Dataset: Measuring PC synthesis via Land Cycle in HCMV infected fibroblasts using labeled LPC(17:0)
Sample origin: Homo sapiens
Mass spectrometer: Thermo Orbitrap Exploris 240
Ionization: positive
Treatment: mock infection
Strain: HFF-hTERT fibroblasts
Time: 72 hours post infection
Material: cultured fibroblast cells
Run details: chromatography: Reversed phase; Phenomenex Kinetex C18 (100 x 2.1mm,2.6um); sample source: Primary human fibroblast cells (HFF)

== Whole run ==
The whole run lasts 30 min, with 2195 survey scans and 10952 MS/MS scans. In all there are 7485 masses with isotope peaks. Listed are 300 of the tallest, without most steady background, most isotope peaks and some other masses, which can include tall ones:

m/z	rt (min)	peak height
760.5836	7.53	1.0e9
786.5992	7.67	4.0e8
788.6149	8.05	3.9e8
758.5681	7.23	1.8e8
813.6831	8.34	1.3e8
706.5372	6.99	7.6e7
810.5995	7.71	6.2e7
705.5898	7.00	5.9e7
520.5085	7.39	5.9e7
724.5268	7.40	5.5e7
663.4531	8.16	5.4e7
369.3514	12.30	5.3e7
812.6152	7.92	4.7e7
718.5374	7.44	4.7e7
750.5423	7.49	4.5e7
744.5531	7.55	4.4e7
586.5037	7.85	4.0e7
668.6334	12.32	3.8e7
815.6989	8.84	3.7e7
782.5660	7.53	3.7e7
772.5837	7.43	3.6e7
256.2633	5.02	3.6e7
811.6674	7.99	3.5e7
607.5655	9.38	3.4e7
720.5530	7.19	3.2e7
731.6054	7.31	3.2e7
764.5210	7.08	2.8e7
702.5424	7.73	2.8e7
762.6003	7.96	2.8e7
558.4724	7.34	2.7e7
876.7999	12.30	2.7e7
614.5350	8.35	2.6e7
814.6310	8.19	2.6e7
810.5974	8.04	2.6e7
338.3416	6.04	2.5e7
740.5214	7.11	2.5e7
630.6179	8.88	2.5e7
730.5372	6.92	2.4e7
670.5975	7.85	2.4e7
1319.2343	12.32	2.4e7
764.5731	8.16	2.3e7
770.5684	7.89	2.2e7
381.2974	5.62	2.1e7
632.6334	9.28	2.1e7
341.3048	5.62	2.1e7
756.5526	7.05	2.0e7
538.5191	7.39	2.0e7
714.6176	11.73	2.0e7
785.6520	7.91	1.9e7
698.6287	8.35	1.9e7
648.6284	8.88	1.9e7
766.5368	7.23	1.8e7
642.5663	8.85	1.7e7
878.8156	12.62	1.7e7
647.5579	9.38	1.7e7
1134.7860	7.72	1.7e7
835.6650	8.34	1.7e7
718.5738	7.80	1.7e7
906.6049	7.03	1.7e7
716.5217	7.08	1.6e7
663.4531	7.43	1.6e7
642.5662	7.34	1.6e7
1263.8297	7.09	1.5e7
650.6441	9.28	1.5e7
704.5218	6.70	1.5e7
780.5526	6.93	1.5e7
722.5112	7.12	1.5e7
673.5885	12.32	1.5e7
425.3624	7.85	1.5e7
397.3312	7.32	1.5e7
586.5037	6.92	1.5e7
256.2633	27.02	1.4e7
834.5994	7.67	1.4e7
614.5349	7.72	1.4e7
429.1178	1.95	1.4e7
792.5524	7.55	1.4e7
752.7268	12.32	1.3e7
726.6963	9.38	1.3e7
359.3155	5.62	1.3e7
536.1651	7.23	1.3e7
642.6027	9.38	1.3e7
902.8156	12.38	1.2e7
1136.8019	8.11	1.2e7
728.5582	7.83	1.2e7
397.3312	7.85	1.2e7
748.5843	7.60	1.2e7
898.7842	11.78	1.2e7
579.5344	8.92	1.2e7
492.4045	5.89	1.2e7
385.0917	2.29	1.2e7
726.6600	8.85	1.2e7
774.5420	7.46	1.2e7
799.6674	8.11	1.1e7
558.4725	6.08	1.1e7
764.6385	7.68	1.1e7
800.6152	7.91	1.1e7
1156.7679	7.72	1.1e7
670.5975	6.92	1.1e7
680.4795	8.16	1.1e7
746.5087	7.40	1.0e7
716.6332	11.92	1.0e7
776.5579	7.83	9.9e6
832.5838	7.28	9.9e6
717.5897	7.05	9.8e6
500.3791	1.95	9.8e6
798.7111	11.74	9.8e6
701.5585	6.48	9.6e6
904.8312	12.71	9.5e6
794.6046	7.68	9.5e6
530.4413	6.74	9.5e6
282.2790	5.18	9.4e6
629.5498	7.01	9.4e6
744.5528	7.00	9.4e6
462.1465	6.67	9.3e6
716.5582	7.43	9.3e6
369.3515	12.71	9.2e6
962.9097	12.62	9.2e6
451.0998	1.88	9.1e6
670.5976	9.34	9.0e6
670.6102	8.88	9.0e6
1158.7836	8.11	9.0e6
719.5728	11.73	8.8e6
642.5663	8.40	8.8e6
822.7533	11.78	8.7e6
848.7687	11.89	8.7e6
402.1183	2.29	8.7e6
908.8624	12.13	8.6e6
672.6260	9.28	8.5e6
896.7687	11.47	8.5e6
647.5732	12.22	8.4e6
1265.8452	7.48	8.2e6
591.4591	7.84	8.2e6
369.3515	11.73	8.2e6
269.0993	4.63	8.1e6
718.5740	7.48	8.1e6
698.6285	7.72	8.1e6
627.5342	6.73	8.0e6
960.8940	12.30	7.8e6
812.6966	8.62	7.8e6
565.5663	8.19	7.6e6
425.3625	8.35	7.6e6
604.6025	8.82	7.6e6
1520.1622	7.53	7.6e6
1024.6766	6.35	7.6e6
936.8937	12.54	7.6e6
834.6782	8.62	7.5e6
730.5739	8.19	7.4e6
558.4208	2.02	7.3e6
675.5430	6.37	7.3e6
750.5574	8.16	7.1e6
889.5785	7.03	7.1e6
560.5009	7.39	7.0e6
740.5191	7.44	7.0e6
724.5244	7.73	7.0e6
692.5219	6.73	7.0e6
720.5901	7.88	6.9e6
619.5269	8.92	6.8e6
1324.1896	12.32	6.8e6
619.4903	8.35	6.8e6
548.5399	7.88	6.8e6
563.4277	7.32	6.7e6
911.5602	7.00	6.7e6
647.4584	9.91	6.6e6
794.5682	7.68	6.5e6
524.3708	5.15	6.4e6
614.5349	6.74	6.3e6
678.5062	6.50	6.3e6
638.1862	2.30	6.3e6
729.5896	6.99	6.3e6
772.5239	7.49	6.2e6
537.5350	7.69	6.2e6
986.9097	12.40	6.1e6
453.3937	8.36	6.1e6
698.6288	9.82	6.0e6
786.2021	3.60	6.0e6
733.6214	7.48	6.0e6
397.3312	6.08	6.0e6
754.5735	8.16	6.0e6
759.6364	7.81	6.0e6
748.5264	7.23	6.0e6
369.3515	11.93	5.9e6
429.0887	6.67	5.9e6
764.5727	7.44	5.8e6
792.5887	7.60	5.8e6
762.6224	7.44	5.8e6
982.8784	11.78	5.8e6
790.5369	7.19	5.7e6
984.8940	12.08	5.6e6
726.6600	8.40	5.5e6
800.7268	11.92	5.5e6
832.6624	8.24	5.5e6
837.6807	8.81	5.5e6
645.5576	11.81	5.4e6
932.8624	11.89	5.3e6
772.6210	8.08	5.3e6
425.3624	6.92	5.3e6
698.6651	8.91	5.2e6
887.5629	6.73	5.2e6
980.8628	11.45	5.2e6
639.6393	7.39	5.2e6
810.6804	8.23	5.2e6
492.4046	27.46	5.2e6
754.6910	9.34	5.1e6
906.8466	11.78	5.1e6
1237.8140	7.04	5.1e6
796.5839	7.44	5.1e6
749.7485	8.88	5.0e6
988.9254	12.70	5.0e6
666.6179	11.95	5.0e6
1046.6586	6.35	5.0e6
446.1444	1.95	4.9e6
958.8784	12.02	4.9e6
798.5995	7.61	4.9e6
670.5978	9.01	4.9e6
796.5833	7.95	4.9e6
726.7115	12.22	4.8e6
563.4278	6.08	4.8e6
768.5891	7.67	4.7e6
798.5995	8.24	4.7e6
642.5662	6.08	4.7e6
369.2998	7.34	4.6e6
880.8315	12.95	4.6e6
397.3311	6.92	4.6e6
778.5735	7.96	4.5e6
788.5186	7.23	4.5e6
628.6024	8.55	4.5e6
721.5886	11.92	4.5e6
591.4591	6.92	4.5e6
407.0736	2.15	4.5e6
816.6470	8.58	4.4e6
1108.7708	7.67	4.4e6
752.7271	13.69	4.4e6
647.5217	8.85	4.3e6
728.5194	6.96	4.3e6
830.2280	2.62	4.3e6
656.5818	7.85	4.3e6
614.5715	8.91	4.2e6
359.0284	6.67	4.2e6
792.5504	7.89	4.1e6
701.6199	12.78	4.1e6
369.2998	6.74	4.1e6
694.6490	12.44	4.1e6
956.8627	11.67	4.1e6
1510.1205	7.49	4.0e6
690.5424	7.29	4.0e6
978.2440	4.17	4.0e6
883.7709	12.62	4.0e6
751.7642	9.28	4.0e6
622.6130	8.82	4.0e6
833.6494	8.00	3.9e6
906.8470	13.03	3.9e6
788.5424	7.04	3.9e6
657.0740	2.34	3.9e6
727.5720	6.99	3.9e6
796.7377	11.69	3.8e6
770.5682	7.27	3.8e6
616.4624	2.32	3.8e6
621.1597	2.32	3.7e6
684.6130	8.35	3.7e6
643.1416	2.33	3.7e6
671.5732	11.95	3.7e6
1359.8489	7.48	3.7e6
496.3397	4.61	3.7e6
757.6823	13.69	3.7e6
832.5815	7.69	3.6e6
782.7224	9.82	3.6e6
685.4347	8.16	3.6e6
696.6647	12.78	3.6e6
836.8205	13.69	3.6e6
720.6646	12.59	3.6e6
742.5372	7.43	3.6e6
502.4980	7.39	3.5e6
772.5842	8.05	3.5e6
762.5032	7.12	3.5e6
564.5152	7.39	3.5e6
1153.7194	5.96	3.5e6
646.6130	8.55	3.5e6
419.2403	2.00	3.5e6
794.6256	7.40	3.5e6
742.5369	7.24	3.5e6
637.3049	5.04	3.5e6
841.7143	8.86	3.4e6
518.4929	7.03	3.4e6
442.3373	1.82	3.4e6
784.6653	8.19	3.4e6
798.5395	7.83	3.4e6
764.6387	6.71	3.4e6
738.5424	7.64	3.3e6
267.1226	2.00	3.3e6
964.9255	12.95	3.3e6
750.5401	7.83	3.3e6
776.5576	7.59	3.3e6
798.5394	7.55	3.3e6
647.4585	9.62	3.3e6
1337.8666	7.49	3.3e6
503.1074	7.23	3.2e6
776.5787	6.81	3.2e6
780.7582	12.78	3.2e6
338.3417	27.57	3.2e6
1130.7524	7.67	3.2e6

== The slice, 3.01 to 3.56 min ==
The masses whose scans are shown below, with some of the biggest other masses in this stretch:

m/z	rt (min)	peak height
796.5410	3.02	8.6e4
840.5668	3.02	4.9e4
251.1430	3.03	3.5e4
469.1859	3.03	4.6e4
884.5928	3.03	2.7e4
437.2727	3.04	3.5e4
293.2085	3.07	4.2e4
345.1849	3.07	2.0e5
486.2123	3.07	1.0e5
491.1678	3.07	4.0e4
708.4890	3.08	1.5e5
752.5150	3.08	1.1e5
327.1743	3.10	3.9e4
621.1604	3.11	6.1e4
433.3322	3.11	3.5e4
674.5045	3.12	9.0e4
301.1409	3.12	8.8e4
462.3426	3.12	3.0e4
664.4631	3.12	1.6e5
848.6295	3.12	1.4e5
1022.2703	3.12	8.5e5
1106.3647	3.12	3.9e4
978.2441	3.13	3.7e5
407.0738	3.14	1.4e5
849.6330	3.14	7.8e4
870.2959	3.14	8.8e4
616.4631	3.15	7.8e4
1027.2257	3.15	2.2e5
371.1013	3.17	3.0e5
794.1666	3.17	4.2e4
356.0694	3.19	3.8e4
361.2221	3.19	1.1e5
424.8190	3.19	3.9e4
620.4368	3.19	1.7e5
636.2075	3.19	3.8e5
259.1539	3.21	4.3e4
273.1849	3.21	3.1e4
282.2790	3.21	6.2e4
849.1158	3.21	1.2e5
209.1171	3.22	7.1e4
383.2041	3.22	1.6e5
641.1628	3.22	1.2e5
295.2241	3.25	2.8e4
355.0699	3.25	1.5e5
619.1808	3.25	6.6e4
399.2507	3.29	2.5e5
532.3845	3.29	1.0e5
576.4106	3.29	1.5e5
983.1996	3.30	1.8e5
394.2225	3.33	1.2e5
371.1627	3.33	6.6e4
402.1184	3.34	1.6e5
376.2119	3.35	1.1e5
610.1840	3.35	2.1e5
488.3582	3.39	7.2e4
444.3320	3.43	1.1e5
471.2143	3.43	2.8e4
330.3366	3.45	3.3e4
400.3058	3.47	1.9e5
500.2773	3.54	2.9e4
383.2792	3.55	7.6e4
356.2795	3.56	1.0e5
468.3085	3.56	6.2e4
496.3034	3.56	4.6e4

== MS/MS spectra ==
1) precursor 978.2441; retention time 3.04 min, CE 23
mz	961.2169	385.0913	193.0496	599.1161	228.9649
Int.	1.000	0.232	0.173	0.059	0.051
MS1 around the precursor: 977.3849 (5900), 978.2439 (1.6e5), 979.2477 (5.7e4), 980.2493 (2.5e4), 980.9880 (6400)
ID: Likely O=C1OCCOC(=O)c2ccc(cc2)C(=O)OCCOC(=O)c2ccc(cc2)C(=O)OCCOC(=O)c2ccc(cc2)C(=O)OCCOC(=O)c2ccc(cc2)C(=O)OCCOC(=O)c2ccc1cc2 (C50H40O20, [M+NH4]+).
Possible structures for C50H40O20 [M+NH4]+ (probability): O=C1OCCOC(=O)c2ccc(cc2)C(=O)OCCOC(=O)c2ccc(cc2)C(=O)OCCOC(=O)c2ccc(cc2)C(=O)OCCOC(=O)c2ccc(cc2)C(=O)OCCOC(=O)c2ccc1cc2: 0.79; other: 0.21
Peak formulas, by exact mass: 961.2169: C50H41O20+ (loss of NH3); 385.0913: C20H17O8+; 193.0496: C10H9O4+

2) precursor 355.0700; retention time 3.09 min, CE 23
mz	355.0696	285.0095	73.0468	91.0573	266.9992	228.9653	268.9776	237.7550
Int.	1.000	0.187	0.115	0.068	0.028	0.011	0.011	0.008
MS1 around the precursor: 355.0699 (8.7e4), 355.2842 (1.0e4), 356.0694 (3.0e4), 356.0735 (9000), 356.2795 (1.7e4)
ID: Likely siloxane background ion.

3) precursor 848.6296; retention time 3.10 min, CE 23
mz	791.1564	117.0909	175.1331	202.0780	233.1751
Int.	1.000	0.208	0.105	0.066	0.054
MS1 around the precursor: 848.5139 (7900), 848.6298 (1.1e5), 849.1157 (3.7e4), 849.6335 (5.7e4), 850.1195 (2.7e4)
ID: Best ion formula, uncertain: C42H90NO15+. Much of the strong signal is not assigned to this ion.

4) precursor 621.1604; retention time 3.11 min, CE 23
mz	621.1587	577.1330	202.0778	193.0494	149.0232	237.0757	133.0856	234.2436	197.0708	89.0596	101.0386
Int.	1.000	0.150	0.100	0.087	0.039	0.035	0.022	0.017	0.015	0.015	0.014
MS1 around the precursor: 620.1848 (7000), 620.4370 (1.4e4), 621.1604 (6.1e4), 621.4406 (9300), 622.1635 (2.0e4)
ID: Formula candidates: C32H29O13+ 0.69. Top candidate: [M+H]+ of C32H28O13. Under C32H29O13+: peaks explained: 577.1330 C30H25O12+, 237.0757 C12H13O5+, 193.0494 C10H9O4+, 149.0232 C8H5O3+, 133.0856 C6H13O3+, 101.0386 C8H5+, 89.0596 C4H9O2+. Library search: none.

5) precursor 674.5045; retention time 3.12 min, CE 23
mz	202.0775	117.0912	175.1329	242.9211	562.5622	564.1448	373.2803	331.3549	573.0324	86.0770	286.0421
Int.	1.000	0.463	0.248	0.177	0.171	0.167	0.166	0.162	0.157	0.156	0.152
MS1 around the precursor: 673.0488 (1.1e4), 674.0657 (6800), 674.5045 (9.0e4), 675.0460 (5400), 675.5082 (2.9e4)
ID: [M+NH4]+ of C33H68O12; best candidate, uncertain: PPG (11), CC(O)COC(C)COC(C)COC(C)COC(C)COC(C)COC(C)COC(C)COC(C)COC(C)COC(C)CO. Class: Organooxygen compounds. This scan alone may not settle the call.
Possible structures for C33H68O12 [M+NH4]+ (probability): PPG (11), CC(O)COC(C)COC(C)COC(C)COC(C)COC(C)COC(C)COC(C)COC(C)COC(C)COC(C)CO: 0.66; other: 0.34
Peak formulas, by exact mass: 202.0775: C16H10+•; 175.1329: C9H19O3+; 117.0912: C6H13O2+

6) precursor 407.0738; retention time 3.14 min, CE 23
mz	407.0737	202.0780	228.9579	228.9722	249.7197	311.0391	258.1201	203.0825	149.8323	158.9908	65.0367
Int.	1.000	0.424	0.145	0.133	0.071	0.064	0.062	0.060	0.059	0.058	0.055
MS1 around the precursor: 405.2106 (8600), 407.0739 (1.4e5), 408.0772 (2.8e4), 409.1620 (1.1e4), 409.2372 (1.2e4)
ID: Best ion formula, uncertain: C20H16NaO8+. This ion alone may not settle the call.

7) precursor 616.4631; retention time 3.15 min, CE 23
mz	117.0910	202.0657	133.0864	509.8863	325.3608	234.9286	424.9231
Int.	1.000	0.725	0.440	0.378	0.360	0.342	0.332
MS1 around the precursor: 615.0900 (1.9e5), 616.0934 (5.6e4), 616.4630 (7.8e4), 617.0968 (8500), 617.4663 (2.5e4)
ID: The ion is C30H66NO11+. This scan alone may not settle the call.

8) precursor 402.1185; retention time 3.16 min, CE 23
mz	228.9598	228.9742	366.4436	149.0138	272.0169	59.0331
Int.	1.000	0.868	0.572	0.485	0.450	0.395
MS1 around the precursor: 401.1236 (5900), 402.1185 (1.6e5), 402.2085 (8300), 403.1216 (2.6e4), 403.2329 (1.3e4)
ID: Best ion formula, uncertain: C20H20NO8+. This ion alone may not settle the call. Much of the strong signal is not assigned to this ion.

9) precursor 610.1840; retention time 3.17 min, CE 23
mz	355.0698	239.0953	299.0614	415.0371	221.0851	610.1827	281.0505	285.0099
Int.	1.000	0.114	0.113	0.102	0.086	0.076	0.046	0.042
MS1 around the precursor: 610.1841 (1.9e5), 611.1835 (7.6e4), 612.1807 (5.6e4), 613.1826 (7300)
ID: Likely siloxane background ion.

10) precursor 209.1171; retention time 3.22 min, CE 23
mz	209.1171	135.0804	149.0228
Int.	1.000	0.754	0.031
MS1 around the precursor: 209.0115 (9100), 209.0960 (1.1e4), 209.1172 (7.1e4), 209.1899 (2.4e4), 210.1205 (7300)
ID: The ion is C12H17O3+.
Peak formulas, by exact mass: 209.1171: precursor; 135.0804: C9H11O+ (loss of C3H6O2)

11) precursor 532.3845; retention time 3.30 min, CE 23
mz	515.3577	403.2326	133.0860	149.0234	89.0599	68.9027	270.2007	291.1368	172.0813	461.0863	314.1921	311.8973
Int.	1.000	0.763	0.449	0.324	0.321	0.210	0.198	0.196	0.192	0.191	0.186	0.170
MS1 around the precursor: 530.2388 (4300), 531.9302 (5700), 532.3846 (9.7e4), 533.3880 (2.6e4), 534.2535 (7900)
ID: Best ion formula, uncertain: C28H54NO8+.
Peak formulas, by exact mass: 515.3577: C28H51O8+ (loss of NH3); 403.2326: C20H35O8+; 149.0234: C8H5O3+

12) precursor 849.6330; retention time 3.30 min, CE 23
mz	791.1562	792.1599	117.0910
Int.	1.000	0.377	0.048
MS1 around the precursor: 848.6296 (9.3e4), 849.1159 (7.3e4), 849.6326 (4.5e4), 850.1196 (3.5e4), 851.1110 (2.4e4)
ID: Best ion formula, uncertain: C42H90NO15+. The selected precursor is its M+1 isotope peak. The spectrum may be mixed.

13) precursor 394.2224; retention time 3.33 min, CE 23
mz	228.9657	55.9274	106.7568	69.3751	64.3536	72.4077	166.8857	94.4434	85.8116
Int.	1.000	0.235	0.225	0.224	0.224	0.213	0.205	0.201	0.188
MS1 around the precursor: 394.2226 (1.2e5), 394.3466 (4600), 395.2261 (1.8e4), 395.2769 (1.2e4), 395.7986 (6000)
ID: Best ion formula, uncertain: C21H32NO6+. This ion alone may not settle the call. Much of the strong signal is not assigned to this ion.

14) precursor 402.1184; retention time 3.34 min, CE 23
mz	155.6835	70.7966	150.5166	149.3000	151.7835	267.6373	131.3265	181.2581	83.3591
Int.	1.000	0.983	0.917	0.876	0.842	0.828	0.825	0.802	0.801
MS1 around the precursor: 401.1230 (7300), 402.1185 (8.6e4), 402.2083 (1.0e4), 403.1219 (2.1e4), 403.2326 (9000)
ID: Best ion formula, uncertain: C20H20NO8+. This ion alone may not settle the call. Much of the strong signal is not assigned to this ion.

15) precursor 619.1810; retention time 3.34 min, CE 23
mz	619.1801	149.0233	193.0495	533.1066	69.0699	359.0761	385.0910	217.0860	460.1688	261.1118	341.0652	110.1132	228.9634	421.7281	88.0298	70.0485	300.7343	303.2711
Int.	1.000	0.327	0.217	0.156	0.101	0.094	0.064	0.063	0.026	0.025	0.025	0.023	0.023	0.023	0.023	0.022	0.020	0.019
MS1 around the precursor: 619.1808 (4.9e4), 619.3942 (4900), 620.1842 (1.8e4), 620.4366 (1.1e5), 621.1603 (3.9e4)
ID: Formula candidates: C33H31O12+ 0.76. Top candidate: [M+H]+ of C33H30O12. Under C33H31O12+: fragment formulas: 533.1066 C28H21O11+, 385.0910 C20H17O8+, 359.0761 C18H15O8+, 341.0652 C18H13O7+, 261.1118 C15H17O4+, 217.0860 C13H13O3+, 193.0495 C10H9O4+, 149.0233 C8H5O3+, 69.0699 C5H9+. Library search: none.

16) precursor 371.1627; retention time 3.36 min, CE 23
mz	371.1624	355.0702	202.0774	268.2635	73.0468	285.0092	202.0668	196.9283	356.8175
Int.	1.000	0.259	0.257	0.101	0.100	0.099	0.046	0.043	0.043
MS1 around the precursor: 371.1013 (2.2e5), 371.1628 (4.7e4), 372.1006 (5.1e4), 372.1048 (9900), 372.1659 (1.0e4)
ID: Likely siloxane background ion. The spectrum may be mixed.

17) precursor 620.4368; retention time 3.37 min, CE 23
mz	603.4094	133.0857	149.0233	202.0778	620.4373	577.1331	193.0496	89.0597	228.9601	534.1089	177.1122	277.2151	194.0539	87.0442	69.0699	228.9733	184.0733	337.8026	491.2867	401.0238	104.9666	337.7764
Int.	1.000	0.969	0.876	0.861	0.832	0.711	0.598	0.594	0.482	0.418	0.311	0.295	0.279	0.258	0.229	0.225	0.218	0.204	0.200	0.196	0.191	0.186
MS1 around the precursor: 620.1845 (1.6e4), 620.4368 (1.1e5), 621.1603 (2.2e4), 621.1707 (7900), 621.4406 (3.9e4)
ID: Likely formula C32H58O10 ([M+NH4]+, ion C32H62NO10+). Class: Benzene and substituted derivatives.
Possible structures for C32H58O10 [M+NH4]+ (probability): Igepal CA, CC(C)(C)CC(C)(C)c1ccc(OCCOCCOCCOCCOCCOCCOCCOCCOCCO)cc1: 0.49; CCCCCCCCc1ccc(OCCOCCOCCOCCOCCOCCOCCOCCOCCO)cc1: 0.13; other: 0.38
Peak formulas, by exact mass: 620.4373: precursor; 603.4094: C32H59O10+ (loss of NH3); 277.2151: C18H29O2+; 202.0778: C16H10+•; 193.0496: C10H9O4+; 177.1122: C8H17O4+; 149.0233: C8H5O3+; 133.0857: C6H13O3+; 89.0597: C4H9O2+; 87.0442: C4H7O2+; 69.0699: C5H9+

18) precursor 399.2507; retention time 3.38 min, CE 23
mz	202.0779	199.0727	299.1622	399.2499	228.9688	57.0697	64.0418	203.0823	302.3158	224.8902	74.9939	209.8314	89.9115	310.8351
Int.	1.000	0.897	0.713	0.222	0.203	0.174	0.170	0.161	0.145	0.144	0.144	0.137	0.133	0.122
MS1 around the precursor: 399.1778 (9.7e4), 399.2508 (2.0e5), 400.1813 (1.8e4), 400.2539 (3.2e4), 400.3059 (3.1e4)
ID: Likely Tri(butoxyethyl)phosphate, CCCCOCCOP(=O)(OCCOCCCC)OCCOCCCC (C18H39O7P, [M+H]+).

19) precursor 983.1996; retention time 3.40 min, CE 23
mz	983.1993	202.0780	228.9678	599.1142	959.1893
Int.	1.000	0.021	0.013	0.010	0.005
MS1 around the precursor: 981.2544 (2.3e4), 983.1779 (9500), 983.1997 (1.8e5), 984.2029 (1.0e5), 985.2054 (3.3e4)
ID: Likely O=C1OCCOC(=O)c2ccc(cc2)C(=O)OCCOC(=O)c2ccc(cc2)C(=O)OCCOC(=O)c2ccc(cc2)C(=O)OCCOC(=O)c2ccc(cc2)C(=O)OCCOC(=O)c2ccc1cc2 (C50H40O20, [M+Na]+). This ion alone may not settle the call.
Peak formulas, by exact mass: 983.1993: precursor; 599.1142: C30H24NaO12+; 202.0780: C16H10+•

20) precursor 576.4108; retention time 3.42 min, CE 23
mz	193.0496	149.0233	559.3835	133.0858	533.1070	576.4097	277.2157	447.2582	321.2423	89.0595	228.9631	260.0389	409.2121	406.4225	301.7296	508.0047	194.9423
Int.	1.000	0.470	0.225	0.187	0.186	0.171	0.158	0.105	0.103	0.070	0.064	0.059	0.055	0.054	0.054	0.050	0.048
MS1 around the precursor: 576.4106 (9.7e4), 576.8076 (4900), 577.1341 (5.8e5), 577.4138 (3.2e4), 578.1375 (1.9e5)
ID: Likely formula C30H54O9 ([M+NH4]+, ion C30H58NO9+). Class: Benzene and substituted derivatives.
Possible structures for C30H54O9 [M+NH4]+ (probability): Anapoe-X-114, CC(C)(C)CC(C)(C)c1ccc(OCCOCCOCCOCCOCCOCCOCCOCCO)cc1: 0.48; CCCCCCCCc1ccc(OCCOCCOCCOCCOCCOCCOCCOCCO)cc1: 0.04; other: 0.48
Peak formulas, by exact mass: 576.4097: precursor; 559.3835: C30H55O9+ (loss of NH3); 447.2582: C22H39O9+; 277.2157: C18H29O2+; 193.0496: C10H9O4+; 149.0233: C8H5O3+; 133.0858: C6H13O3+; 89.0595: C4H9O2+

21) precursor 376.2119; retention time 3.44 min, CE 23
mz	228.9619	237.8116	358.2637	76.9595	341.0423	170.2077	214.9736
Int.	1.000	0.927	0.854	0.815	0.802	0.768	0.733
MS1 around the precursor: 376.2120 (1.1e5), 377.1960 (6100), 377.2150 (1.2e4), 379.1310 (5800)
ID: Best ion formula, uncertain: C21H30NO5+. This ion alone may not settle the call. Much of the strong signal is not assigned to this ion.

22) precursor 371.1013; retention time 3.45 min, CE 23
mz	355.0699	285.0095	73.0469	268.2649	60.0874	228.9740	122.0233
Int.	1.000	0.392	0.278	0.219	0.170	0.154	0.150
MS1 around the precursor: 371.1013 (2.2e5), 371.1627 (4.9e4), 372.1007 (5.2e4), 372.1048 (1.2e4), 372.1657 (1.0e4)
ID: Likely siloxane background ion.

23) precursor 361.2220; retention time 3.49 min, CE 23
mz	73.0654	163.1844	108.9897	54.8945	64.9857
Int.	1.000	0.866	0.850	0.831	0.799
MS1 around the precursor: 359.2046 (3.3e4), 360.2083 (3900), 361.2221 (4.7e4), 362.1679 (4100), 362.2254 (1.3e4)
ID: Best ion formula, uncertain: C18H33O7+. This ion alone may not settle the call.

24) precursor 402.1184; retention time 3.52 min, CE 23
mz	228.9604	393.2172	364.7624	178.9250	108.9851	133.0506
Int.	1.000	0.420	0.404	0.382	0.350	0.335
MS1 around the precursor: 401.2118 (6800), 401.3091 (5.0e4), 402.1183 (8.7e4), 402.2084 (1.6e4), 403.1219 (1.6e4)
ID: Best ion formula, uncertain: C20H20NO8+. This ion alone may not settle the call. Much of the strong signal is not assigned to this ion.

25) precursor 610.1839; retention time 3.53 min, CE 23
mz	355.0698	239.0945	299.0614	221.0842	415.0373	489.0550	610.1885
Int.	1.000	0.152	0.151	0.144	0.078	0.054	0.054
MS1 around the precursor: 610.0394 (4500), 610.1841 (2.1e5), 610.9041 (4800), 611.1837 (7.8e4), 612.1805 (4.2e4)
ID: Likely siloxane background ion.

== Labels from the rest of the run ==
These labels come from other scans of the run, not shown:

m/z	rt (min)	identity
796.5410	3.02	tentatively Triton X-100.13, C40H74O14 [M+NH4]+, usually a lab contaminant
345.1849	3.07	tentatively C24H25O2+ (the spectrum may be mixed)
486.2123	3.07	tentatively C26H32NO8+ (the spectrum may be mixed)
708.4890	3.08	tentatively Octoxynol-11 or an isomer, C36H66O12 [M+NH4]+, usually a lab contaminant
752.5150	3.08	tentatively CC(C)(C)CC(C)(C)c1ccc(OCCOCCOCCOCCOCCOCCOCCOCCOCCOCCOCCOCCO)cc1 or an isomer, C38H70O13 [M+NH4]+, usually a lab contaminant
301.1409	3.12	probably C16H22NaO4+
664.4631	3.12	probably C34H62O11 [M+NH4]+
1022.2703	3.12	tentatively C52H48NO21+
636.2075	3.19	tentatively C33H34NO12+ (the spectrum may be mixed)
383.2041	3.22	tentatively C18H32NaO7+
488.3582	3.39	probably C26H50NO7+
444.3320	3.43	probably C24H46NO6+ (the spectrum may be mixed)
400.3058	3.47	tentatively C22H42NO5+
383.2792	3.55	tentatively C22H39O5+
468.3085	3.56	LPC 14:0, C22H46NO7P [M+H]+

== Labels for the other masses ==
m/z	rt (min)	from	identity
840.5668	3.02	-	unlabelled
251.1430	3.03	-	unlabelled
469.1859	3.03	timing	probably [M+H]+ of the molecule that gives 486.2123 (tentatively C26H28O8)
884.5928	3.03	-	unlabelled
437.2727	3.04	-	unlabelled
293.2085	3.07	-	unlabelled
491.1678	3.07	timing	probably [M+Na]+ of the molecule that gives 486.2123 (tentatively C26H28O8)
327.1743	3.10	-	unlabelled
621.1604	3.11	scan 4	unlabelled
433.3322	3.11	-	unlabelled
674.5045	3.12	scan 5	tentatively PPG (11), C33H68O12 [M+NH4]+, usually a lab contaminant
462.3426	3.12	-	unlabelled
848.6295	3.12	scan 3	tentatively C42H90NO15+ (the spectrum may be mixed)
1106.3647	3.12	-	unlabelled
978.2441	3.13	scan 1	likely O=C1OCCOC(=O)c2ccc(cc2)C(=O)OCCOC(=O)c2ccc(cc2)C(=O)OCCOC(=O)c2ccc(cc2)C(=O)OCCOC(=O)c2ccc(cc2)C(=O)OCCOC(=O)c2ccc1cc2, C50H40O20 [M+NH4]+, usually a lab contaminant
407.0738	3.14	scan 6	tentatively C20H16NaO8+
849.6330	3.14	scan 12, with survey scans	probably an isotope peak of 848.6295
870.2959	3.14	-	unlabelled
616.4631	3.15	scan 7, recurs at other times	probably C30H66NO11+ (perhaps background, or a peak's tail)
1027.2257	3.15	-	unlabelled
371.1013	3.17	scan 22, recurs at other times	probably a siloxane background ion (perhaps background, or a peak's tail)
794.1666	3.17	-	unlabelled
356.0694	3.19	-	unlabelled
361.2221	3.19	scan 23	tentatively C18H33O7+
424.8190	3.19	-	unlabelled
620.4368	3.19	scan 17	probably C32H58O10 [M+NH4]+
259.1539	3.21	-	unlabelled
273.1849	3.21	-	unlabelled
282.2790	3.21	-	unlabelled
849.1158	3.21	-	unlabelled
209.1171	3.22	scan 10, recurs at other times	C12H17O3+ (perhaps background, or a peak's tail)
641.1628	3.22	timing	probably [M+Na]+ of the molecule that gives 636.2075 (tentatively C33H30O12)
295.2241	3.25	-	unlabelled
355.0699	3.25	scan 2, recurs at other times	probably a siloxane background ion (perhaps background, or a peak's tail)
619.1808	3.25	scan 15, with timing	probably [M+H]+ of the molecule that gives 636.2075 (tentatively C33H30O12)
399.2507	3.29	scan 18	likely Tri(butoxyethyl)phosphate, C18H39O7P [M+H]+, usually a lab contaminant
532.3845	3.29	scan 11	tentatively C28H54NO8+
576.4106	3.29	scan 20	probably C30H54O9 [M+NH4]+
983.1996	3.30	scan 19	likely O=C1OCCOC(=O)c2ccc(cc2)C(=O)OCCOC(=O)c2ccc(cc2)C(=O)OCCOC(=O)c2ccc(cc2)C(=O)OCCOC(=O)c2ccc(cc2)C(=O)OCCOC(=O)c2ccc1cc2, C50H40O20 [M+Na]+, usually a lab contaminant
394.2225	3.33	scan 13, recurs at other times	tentatively C21H32NO6+ (the spectrum may be mixed) (perhaps background, or a peak's tail)
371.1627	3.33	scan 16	probably a siloxane background ion
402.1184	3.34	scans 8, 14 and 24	tentatively C20H20NO8+ (the spectrum may be mixed)
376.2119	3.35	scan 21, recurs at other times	tentatively C21H30NO5+ (the spectrum may be mixed) (perhaps background, or a peak's tail)
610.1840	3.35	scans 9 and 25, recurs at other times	probably a siloxane background ion (perhaps background, or a peak's tail)
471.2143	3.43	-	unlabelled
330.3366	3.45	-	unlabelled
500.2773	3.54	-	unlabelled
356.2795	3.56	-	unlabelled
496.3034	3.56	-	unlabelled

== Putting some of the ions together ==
- At 3.07 min, 3 masses probably come from one molecule, C26H28O8: 486.2123 [M+NH4]+, 469.1859 [M+H]+ and 491.1678 [M+Na]+.
- At 3.19 min, 3 masses probably come from one molecule, C33H30O12: 636.2075 [M+NH4]+, 619.1808 [M+H]+ and 641.1628 [M+Na]+.